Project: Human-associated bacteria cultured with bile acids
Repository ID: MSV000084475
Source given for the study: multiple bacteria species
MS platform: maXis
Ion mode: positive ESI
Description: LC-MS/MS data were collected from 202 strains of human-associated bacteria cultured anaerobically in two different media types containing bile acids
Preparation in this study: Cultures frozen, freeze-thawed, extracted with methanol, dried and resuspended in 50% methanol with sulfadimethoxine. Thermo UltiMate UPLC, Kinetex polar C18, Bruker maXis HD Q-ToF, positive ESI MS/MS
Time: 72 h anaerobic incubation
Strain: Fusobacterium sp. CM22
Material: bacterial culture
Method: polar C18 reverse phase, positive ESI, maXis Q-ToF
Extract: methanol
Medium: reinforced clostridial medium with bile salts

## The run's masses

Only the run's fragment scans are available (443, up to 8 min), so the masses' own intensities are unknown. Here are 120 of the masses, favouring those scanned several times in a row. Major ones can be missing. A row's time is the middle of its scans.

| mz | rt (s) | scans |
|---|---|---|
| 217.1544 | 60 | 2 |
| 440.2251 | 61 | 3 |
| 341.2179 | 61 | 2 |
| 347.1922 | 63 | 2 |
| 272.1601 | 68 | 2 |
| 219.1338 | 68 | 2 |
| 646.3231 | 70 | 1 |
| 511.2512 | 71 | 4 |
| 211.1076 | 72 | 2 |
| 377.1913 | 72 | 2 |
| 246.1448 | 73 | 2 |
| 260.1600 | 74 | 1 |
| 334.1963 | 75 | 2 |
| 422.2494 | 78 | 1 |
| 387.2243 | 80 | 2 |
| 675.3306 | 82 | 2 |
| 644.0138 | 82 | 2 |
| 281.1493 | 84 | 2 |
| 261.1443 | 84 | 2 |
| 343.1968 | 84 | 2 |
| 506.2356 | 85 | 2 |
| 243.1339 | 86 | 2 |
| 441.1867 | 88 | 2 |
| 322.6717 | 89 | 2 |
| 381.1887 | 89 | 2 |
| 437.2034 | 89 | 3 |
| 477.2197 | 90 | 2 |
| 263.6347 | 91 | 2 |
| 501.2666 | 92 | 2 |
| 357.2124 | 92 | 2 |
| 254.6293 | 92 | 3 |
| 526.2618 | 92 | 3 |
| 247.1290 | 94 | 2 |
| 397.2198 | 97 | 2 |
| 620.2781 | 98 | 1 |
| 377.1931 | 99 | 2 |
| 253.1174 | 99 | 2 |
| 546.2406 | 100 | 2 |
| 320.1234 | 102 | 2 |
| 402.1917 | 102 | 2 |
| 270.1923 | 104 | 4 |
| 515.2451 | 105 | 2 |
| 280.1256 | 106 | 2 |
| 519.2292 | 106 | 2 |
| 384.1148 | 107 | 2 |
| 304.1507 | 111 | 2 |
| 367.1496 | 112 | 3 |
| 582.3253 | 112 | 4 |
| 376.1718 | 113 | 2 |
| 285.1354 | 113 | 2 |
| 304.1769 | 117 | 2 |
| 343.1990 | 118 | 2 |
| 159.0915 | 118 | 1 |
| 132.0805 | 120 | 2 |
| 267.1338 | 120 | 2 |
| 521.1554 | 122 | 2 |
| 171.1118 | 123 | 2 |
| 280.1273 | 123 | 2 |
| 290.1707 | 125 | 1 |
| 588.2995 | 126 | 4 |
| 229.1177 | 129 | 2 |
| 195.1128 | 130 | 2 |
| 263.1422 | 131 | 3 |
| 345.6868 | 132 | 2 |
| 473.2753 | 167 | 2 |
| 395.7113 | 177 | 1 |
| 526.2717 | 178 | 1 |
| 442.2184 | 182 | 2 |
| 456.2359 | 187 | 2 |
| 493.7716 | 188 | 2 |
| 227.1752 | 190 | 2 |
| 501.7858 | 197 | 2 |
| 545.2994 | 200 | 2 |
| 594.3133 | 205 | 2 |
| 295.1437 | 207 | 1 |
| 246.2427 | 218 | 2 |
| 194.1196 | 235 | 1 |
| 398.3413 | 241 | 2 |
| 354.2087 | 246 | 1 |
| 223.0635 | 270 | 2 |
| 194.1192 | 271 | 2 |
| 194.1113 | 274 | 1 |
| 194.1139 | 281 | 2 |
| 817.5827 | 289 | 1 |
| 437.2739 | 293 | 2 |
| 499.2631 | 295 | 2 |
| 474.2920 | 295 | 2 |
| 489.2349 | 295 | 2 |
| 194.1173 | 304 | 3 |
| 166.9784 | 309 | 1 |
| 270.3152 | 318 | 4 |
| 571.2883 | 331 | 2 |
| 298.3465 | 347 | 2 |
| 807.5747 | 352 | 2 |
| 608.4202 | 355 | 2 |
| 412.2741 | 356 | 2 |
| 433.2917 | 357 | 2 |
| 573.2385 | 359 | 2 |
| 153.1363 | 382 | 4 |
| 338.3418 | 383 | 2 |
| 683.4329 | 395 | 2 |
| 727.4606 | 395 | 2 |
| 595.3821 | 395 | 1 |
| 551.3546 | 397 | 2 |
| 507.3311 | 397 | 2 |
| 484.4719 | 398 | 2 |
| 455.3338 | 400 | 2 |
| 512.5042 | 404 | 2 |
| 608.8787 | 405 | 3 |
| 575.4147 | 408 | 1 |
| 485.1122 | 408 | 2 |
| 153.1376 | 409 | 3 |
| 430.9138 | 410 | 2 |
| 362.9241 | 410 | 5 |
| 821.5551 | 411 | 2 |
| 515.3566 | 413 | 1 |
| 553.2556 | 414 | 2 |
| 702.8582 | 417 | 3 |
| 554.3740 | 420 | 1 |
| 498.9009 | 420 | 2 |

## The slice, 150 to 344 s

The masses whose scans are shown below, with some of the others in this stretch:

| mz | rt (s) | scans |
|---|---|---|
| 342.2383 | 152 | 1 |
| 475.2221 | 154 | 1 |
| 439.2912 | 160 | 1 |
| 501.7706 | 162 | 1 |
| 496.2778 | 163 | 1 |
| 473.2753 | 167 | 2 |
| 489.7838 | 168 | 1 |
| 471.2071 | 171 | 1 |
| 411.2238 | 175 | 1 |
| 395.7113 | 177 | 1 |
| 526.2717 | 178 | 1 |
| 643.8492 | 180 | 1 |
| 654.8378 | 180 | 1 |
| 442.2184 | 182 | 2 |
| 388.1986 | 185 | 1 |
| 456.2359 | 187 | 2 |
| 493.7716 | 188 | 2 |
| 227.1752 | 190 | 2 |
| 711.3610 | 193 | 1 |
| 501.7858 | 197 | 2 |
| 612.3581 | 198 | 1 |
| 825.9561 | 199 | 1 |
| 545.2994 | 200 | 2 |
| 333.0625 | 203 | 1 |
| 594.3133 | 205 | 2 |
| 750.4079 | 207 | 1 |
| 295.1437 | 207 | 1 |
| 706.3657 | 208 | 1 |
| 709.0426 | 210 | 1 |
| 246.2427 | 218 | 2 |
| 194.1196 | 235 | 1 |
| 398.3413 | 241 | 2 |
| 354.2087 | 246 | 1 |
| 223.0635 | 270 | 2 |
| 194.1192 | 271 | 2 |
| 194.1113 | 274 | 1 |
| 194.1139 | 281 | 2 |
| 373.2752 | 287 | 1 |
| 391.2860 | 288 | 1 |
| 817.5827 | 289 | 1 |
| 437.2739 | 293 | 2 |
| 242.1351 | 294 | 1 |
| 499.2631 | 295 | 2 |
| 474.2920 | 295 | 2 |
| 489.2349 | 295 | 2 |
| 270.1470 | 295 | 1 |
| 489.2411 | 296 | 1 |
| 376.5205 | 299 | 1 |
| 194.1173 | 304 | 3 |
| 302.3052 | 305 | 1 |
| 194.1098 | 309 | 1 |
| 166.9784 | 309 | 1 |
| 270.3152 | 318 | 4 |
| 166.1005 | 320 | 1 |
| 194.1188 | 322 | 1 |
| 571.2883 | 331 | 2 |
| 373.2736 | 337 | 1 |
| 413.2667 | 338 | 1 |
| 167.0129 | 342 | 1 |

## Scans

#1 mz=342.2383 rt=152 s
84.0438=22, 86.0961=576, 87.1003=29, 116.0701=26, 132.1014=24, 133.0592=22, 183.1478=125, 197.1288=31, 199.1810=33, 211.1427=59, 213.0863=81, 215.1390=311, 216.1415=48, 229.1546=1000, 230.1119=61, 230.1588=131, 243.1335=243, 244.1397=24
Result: [M+H]+ of C17H31N3O4: diprotin A, CCC(C)C(N)C(=O)N1CCCC1C(=O)NC(C(=O)O)C(C)CC, or an isomer much like it. Confidence 0.90.
Assigned peaks:
  243.1335 = C11H19N2O4+ loss of C6H13N
  229.1546 = C11H21N2O3+
  215.1390 = C10H19N2O3+
  213.0863 = C9H13N2O4+
  86.0961 = C5H12N+

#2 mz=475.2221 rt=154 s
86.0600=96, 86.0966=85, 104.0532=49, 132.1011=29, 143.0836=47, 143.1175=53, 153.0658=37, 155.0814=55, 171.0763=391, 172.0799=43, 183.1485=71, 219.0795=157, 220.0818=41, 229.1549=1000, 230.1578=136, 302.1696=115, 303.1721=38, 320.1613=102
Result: C20H35N4O7S+; most likely C20H34N4O7S as [M+H]+. No structure assigned. Confidence 0.96.
Chance of each structure for C20H34N4O7S [M+H]+:
  CCC(C)C(NC(=O)C1CCCN1C(=O)C(CCSC)NC(=O)C(N)CC(=O)O)C(=O)O (in silico) (12%)
  CSCCC(NC(=O)C(N)CC(=O)O)C(=O)N1CCCC1C(=O)NC(CC(C)C)C(=O)O (in silico) (4%)
  something else (84%)
Assigned peaks:
  320.1613 = C16H22N3O4+
  229.1549 = C11H21N2O3+
  183.1485 = C10H19N2O+
  171.0763 = C7H11N2O3+
  155.0814 = C7H11N2O2+
  143.1175 = C7H15N2O+
  104.0532 = C4H10NS+
  86.0966 = C5H12N+
  86.0600 = C4H8NO+

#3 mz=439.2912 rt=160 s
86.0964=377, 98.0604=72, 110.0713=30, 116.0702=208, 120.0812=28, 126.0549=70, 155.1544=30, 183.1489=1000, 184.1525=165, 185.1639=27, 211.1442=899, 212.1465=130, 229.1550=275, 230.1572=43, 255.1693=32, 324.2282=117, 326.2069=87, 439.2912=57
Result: C22H39N4O5+; most likely C22H38N4O5 as [M+H]+. No structure assigned. Confidence 0.98. Class: Polypeptides.
Chance of each structure for C22H38N4O5 [M+H]+:
  CC(C)CC(N)C(=O)N1CCCC1C(=O)NC(CC(C)C)C(=O)N1CCCC1C(=O)O (in silico) (7%)
  CCC(C)C(N)C(=O)N1CCCC1C(=O)NC(CC(C)C)C(=O)N1CCCC1C(=O)O (in silico) (4%)
  CCC(C)C(NC(=O)C1CCCN1C(=O)C(N)CC(C)C)C(=O)N1CCCC1C(=O)O (in silico) (3%)
  something else (86%)
Assigned peaks:
  439.2912 = precursor
  326.2069 = C16H28N3O4+
  324.2282 = C17H30N3O3+
  229.1550 = C11H21N2O3+
  211.1442 = C11H19N2O2+
  183.1489 = C10H19N2O+
  126.0549 = C6H8NO2+
  116.0702 = C5H10NO2+
  98.0604 = C5H8NO+
  86.0964 = C5H12N+

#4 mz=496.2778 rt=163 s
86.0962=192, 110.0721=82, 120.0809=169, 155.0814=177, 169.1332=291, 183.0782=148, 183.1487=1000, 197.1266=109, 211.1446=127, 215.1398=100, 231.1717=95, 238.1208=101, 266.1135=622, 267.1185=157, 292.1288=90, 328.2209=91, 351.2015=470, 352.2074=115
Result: C23H38N5O7+; most likely C23H37N5O7 as [M+H]+. No structure assigned. Confidence 0.91. Class: Polypeptides.
Chance of each structure for C23H37N5O7 [M+H]+:
  CCC(C)C(NC(=O)C1CCCN1C(=O)CNC(=O)C1CCC(=O)N1)C(=O)NC(C(=O)O)C(C)C (in silico) (15%)
  CC(C)CC(NC(=O)C1CCCN1C(=O)CNC(=O)C1CCC(=O)N1)C(=O)NC(C(=O)O)C(C)C (in silico) (4%)
  something else (81%)
Assigned peaks:
  351.2015 = C17H27N4O4+
  328.2209 = C11H30N5O6+
  292.1288 = C14H18N3O4+
  266.1135 = C12H16N3O4+
  215.1398 = C10H19N2O3+
  211.1446 = C11H19N2O2+
  197.1266 = C8H15N5O+•
  183.1487 = C10H19N2O+
  183.0782 = C11H9N3+•
  169.1332 = C9H17N2O+
  155.0814 = C7H11N2O2+
  120.0809 = C8H10N+
  110.0721 = C5H8N3+
  86.0962 = C5H12N+

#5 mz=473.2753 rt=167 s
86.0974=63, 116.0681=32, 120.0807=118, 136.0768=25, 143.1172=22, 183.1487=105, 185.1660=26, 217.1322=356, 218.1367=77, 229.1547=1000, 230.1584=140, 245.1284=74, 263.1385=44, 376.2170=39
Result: C25H37N4O5+; most likely C25H36N4O5 as [M+H]+. No structure assigned. Confidence 0.98. Class: Polypeptides.
Chance of each structure for C25H36N4O5 [M+H]+:
  CCC(C)C(NC(=O)C1CCCN1C(=O)C(Cc1ccccc1)NC(=O)C1CCCN1)C(=O)O (in silico) (19%)
  CC(C)CC(NC(=O)C1CCCN1C(=O)C(Cc1ccccc1)NC(=O)C1CCCN1)C(=O)O (in silico) (3%)
  something else (78%)
Assigned peaks:
  263.1385 = C14H19N2O3+
  245.1284 = C14H17N2O2+
  229.1547 = C11H21N2O3+
  217.1322 = C13H17N2O+
  183.1487 = C10H19N2O+
  120.0807 = C8H10N+
  86.0974 = C5H12N+

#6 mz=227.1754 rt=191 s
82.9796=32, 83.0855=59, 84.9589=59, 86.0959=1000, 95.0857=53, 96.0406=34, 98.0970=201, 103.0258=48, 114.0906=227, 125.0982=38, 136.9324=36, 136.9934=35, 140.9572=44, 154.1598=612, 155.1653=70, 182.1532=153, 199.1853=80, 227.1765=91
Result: C12H23N2O2+; most likely C12H22N2O2 as [M+H]+. No structure assigned. Confidence 0.94. Class: Carboxylic acids and derivatives.
Chance of each structure for C12H22N2O2 [M+H]+:
  Cyclo(L-leucyl-leucyl), CC(C)CC1NC(=O)C(CC(C)C)NC1=O (51%)
  Cyclo-(Leu-Ile), CCC(C)C1N=C(O)C(CC(C)C)N=C1O (4%)
  something else (45%)
Assigned peaks:
  227.1765 = precursor
  182.1532 = C11H20NO+ loss of CH3NO
  154.1598 = C10H20N+ loss of C2H3NO2
  114.0906 = C6H12NO+
  98.0970 = C6H12N+
  95.0857 = C7H11+
  86.0959 = C5H12N+
  83.0855 = C6H11+

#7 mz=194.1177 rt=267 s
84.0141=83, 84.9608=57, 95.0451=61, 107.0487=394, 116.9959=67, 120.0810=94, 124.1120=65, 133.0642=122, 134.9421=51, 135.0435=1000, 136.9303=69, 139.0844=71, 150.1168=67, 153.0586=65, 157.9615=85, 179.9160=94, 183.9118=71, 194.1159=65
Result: The ion is C11H16NO2+. This scan alone may not settle the call. Confidence 0.98.
Chance of each structure for C11H16NO2 [M]+:
  (4-carboxyphenyl)methyl-trimethylazanium, C[N+](C)(C)Cc1ccc(C(=O)O)cc1 (24%)
  something else (76%)
Assigned peaks:
  194.1159 = precursor
  135.0435 = C8H7O2+ loss of C3H9N
  133.0642 = C9H9O+ loss of C2H7NO
  124.1120 = C8H14N+ loss of C3H2O2
  120.0810 = C8H10N+ loss of C3H6O2
  107.0487 = C7H7O+ loss of C4H9NO

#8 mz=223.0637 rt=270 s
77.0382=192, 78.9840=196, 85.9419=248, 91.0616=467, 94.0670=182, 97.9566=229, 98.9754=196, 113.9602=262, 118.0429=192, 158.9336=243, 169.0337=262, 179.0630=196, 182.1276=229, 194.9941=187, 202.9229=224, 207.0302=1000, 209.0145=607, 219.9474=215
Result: Ion formula probably C9H19S3+. This scan alone may not settle the call. Some main peaks are unassigned, so the spectrum may be mixed.

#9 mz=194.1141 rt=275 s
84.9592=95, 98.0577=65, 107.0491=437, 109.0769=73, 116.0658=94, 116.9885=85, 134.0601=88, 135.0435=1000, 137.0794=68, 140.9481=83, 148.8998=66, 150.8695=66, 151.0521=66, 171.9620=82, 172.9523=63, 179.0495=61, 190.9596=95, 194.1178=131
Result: No confident formula. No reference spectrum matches.

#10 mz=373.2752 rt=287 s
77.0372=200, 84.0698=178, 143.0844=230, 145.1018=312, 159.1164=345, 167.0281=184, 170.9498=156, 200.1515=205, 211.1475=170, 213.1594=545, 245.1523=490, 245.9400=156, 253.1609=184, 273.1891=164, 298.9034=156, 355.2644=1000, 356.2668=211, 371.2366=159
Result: Ion formula probably C24H37O3+. Some main peaks are unassigned, so the spectrum may be mixed.

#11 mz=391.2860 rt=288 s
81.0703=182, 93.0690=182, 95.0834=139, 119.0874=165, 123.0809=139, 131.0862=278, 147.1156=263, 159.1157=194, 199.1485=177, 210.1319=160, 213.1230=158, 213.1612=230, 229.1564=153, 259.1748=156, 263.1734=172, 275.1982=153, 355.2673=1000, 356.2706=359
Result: The ion is C24H39O4+. Some main peaks are unassigned, so the spectrum may be mixed.

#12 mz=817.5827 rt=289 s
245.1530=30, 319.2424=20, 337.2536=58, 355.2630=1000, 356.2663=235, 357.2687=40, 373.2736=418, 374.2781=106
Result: The ion is C48H81O10+. Confidence 1.00. Class: Steroids and steroid derivatives.
Assigned peaks:
  373.2736 = C24H37O3+
  355.2630 = C24H35O2+
  337.2536 = C24H33O+

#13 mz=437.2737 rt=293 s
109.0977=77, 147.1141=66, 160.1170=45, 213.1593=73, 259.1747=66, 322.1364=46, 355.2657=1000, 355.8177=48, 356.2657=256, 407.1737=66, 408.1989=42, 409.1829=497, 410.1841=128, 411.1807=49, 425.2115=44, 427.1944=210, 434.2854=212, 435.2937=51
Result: Ion formula probably C25H41O4S+. This scan alone may not settle the call. Some main peaks are unassigned, so the spectrum may be mixed.

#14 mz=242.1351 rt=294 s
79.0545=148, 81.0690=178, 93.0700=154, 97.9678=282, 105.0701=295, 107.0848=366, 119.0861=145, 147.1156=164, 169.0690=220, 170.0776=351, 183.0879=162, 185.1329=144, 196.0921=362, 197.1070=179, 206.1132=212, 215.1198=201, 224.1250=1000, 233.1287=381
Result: Mass differences fit H2O to 224.1250, 2 H2O to 206.1132, C2H6O to 196.0921. No confident formula. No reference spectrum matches.

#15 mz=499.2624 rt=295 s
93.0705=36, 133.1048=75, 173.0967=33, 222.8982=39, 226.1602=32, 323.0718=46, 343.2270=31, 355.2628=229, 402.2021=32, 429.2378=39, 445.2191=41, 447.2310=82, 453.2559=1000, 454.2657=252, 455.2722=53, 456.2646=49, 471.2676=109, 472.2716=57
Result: Mass differences fit CO to 471.2676, CH2O2 to 453.2559. Candidate ion formulas, none certain: C28H39N2O4S+ 0.68. If right, neutral C28H38N2O4S, [M+H]+. Under C28H39N2O4S+: assigned product ions: 471.2676 C27H39N2O3S+, 455.2722 C27H39N2O2S+, 453.2559 C27H37N2O2S+, 447.2310 C24H35N2O4S+, 355.2628 C24H35O2+, 133.1048 C7H17S+. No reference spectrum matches.

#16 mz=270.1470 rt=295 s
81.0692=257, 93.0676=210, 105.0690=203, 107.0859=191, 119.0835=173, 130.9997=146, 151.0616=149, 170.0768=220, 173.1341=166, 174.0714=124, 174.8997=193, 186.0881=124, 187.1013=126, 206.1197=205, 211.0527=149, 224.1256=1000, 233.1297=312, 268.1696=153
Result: Ion formula probably C17H20NO2+. This scan alone may not settle the call. Some main peaks are unassigned, so the spectrum may be mixed.

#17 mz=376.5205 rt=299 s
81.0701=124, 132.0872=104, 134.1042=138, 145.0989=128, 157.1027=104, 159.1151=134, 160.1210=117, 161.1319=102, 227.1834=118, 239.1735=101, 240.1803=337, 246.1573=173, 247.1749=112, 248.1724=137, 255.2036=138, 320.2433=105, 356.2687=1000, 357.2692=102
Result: Low-mass fragments fit 161.1319 C12H17+, 81.0701 C6H9+. No confident formula. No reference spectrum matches.

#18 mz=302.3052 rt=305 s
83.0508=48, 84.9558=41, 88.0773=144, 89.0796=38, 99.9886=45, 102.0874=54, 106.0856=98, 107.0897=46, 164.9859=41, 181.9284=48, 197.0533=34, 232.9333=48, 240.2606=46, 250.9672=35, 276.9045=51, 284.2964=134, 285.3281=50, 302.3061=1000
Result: The ion is C18H40NO2+.

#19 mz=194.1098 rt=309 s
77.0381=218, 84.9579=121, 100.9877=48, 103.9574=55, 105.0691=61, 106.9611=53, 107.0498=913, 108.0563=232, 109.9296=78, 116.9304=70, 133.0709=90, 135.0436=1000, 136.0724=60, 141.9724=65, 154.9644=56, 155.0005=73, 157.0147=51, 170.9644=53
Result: No confident formula. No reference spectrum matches.

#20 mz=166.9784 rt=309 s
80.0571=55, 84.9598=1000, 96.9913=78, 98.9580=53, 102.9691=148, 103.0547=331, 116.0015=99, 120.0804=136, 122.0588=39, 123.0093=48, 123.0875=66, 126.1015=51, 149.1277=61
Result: No confident formula. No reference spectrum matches.

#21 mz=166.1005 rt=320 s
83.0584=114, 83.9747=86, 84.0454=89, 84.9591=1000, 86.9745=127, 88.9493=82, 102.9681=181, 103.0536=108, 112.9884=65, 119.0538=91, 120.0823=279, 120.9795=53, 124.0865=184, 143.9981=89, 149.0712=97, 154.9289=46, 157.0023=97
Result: No confident formula. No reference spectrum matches.

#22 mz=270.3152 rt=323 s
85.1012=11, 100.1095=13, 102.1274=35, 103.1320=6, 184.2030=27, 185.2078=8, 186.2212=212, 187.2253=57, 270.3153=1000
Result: The ion is C18H40N+. Confidence 1.00. Class: Organonitrogen compounds.
Assigned peaks:
  270.3153 = precursor
  186.2212 = C12H28N+ loss of C6H12
  102.1274 = C6H16N+
  85.1012 = C6H13+

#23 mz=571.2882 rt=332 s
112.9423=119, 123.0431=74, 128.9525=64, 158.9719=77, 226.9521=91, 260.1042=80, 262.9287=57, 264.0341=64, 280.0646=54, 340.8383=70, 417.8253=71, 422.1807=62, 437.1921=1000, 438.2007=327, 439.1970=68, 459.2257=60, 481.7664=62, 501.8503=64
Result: Ion formula probably C32H43O9+. This scan alone may not settle the call.

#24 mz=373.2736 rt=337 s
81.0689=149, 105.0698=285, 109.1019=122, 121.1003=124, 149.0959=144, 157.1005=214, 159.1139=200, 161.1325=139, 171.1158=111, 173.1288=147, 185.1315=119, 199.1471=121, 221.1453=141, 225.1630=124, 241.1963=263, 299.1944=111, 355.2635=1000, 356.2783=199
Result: The ion is C24H37O3+. Confidence 1.00. Class: Steroids and steroid derivatives.
Assigned peaks:
  355.2635 = C24H35O2+ loss of H2O
  241.1963 = C18H25+
  225.1630 = C17H21+
  199.1471 = C15H19+
  185.1315 = C14H17+
  171.1158 = C13H15+
  161.1325 = C12H17+
  157.1005 = C12H13+
  149.0959 = C10H13O+
  121.1003 = C9H13+
  109.1019 = C8H13+
  105.0698 = C8H9+
  81.0689 = C6H9+

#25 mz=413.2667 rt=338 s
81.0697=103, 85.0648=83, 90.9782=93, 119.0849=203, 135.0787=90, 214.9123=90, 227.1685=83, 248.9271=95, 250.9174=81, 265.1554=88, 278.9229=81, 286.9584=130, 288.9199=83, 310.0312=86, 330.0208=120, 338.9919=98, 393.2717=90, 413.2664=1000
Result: Ion formula probably C24H38NaO4+.

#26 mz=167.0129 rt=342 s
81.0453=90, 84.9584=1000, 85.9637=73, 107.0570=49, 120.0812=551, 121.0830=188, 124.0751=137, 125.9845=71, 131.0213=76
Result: Likely calcium adduct ion: CaC5H7N2O2+. This scan alone may not settle the call. Confidence 0.83.

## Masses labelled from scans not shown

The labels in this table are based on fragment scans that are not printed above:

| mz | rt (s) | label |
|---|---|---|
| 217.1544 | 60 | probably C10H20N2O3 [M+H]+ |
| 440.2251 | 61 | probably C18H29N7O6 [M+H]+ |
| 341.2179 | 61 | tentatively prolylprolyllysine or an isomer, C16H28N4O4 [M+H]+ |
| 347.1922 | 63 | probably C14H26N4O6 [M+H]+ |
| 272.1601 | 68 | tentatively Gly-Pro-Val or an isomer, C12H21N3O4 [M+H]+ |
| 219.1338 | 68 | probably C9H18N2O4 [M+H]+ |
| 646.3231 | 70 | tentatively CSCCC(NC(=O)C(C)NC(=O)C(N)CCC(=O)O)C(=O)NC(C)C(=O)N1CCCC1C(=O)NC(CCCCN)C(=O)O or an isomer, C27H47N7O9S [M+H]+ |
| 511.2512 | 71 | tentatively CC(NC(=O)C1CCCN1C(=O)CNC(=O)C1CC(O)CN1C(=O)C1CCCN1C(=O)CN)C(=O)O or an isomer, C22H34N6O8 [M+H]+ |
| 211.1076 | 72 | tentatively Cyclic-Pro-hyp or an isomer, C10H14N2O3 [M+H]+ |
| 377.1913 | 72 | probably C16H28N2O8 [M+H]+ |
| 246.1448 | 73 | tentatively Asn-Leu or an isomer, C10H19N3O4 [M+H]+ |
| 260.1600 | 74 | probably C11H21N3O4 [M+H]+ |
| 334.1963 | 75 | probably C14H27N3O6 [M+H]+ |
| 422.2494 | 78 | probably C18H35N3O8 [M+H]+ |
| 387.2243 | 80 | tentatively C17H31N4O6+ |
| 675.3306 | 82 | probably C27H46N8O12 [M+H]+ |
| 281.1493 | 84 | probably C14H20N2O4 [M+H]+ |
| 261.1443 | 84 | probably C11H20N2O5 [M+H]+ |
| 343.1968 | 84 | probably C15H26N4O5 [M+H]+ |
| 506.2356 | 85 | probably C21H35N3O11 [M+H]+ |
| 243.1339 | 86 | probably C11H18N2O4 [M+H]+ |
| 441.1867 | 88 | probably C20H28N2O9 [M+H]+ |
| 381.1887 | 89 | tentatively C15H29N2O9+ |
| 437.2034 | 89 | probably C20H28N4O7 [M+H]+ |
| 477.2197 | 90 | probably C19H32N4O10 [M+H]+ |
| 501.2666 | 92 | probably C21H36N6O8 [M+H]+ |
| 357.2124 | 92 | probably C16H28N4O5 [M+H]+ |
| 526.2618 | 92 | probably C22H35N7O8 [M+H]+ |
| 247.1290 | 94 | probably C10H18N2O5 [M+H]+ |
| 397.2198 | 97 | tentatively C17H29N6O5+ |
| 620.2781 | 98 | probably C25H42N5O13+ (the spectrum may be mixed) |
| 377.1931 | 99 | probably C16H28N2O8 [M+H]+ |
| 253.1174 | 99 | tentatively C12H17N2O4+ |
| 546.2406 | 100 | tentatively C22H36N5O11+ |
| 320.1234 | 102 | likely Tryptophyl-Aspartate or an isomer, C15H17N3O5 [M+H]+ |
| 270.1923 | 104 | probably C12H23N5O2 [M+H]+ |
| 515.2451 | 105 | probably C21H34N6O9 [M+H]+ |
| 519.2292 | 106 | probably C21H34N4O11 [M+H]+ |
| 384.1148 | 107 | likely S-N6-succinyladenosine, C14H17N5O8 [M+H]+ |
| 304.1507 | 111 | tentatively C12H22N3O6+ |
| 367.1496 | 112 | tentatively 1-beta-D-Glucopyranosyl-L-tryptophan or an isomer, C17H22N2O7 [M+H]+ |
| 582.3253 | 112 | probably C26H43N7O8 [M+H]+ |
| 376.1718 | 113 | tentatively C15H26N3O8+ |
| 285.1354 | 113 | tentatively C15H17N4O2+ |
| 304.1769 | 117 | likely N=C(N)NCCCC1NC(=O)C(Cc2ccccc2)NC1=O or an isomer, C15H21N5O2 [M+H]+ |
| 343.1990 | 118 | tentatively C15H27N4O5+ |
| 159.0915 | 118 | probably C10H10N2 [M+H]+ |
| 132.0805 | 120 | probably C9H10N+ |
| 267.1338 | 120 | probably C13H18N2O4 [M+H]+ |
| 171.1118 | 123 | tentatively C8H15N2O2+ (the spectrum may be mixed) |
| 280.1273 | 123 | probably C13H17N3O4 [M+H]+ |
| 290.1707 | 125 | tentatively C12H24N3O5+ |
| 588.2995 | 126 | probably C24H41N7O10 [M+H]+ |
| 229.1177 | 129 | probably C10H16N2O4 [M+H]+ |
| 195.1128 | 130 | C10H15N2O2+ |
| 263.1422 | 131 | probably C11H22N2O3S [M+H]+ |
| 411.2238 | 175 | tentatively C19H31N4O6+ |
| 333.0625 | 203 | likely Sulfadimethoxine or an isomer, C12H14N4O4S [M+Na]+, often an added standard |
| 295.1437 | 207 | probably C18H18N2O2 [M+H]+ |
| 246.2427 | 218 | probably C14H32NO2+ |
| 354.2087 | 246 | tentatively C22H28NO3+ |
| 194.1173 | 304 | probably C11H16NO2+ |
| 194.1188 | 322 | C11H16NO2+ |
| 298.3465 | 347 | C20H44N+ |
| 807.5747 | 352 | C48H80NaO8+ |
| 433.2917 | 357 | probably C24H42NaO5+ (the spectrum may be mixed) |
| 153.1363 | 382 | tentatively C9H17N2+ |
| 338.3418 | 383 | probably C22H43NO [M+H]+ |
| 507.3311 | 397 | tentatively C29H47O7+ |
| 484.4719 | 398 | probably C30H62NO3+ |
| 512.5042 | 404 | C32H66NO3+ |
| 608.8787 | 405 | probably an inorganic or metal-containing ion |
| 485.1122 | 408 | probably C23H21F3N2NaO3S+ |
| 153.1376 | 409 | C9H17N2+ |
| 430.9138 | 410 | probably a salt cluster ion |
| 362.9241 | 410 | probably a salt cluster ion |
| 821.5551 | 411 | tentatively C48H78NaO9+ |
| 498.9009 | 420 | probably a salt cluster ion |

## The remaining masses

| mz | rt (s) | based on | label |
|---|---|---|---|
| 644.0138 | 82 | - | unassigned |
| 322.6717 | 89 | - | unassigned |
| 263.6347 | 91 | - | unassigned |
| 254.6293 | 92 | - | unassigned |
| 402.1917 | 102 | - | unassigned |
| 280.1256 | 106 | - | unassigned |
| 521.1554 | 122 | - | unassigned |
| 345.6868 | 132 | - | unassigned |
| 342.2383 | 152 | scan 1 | diprotin A or an isomer, C17H31N3O4 [M+H]+ |
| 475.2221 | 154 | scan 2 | probably C20H34N4O7S [M+H]+ |
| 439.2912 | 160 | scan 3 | probably C22H38N4O5 [M+H]+ |
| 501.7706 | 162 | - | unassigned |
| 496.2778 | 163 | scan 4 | probably C23H37N5O7 [M+H]+ |
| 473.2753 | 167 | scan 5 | probably C25H36N4O5 [M+H]+ |
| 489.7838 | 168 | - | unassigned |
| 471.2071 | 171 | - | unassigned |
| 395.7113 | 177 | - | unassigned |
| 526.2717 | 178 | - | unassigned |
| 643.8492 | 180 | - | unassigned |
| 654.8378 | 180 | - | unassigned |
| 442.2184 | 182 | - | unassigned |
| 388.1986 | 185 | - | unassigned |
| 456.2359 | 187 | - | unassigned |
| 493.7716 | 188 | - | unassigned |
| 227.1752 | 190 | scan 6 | probably C12H22N2O2 [M+H]+ |
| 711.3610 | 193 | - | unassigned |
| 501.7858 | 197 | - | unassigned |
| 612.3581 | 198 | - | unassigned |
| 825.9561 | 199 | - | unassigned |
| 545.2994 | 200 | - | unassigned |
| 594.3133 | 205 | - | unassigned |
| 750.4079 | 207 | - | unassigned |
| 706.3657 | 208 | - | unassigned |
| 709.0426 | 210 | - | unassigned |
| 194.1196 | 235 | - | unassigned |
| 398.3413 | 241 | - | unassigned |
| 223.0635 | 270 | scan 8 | tentatively C9H19S3+ (the spectrum may be mixed) |
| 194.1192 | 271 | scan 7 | probably C11H16NO2+ |
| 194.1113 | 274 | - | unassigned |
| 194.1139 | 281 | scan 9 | unassigned |
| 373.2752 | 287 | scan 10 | tentatively C24H37O3+ (the spectrum may be mixed) |
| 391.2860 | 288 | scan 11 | probably C24H39O4+ (the spectrum may be mixed) |
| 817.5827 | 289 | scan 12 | C48H81O10+ |
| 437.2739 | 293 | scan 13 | tentatively C25H41O4S+ (the spectrum may be mixed) |
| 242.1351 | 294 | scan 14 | unassigned |
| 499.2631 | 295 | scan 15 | unassigned |
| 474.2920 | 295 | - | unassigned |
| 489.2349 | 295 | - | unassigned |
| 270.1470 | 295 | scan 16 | tentatively C17H20NO2+ (the spectrum may be mixed) |
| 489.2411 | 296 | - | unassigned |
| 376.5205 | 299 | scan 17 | unassigned |
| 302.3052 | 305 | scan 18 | probably C18H40NO2+ |
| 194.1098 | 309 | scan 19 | unassigned |
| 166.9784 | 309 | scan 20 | unassigned |
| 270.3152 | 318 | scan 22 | C18H40N+ |
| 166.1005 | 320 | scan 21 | unassigned |
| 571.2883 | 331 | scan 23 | tentatively C32H43O9+ |
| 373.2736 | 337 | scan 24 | C24H37O3+ |
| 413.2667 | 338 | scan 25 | tentatively C24H38NaO4+ |
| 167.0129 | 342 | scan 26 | probably a calcium adduct ion |
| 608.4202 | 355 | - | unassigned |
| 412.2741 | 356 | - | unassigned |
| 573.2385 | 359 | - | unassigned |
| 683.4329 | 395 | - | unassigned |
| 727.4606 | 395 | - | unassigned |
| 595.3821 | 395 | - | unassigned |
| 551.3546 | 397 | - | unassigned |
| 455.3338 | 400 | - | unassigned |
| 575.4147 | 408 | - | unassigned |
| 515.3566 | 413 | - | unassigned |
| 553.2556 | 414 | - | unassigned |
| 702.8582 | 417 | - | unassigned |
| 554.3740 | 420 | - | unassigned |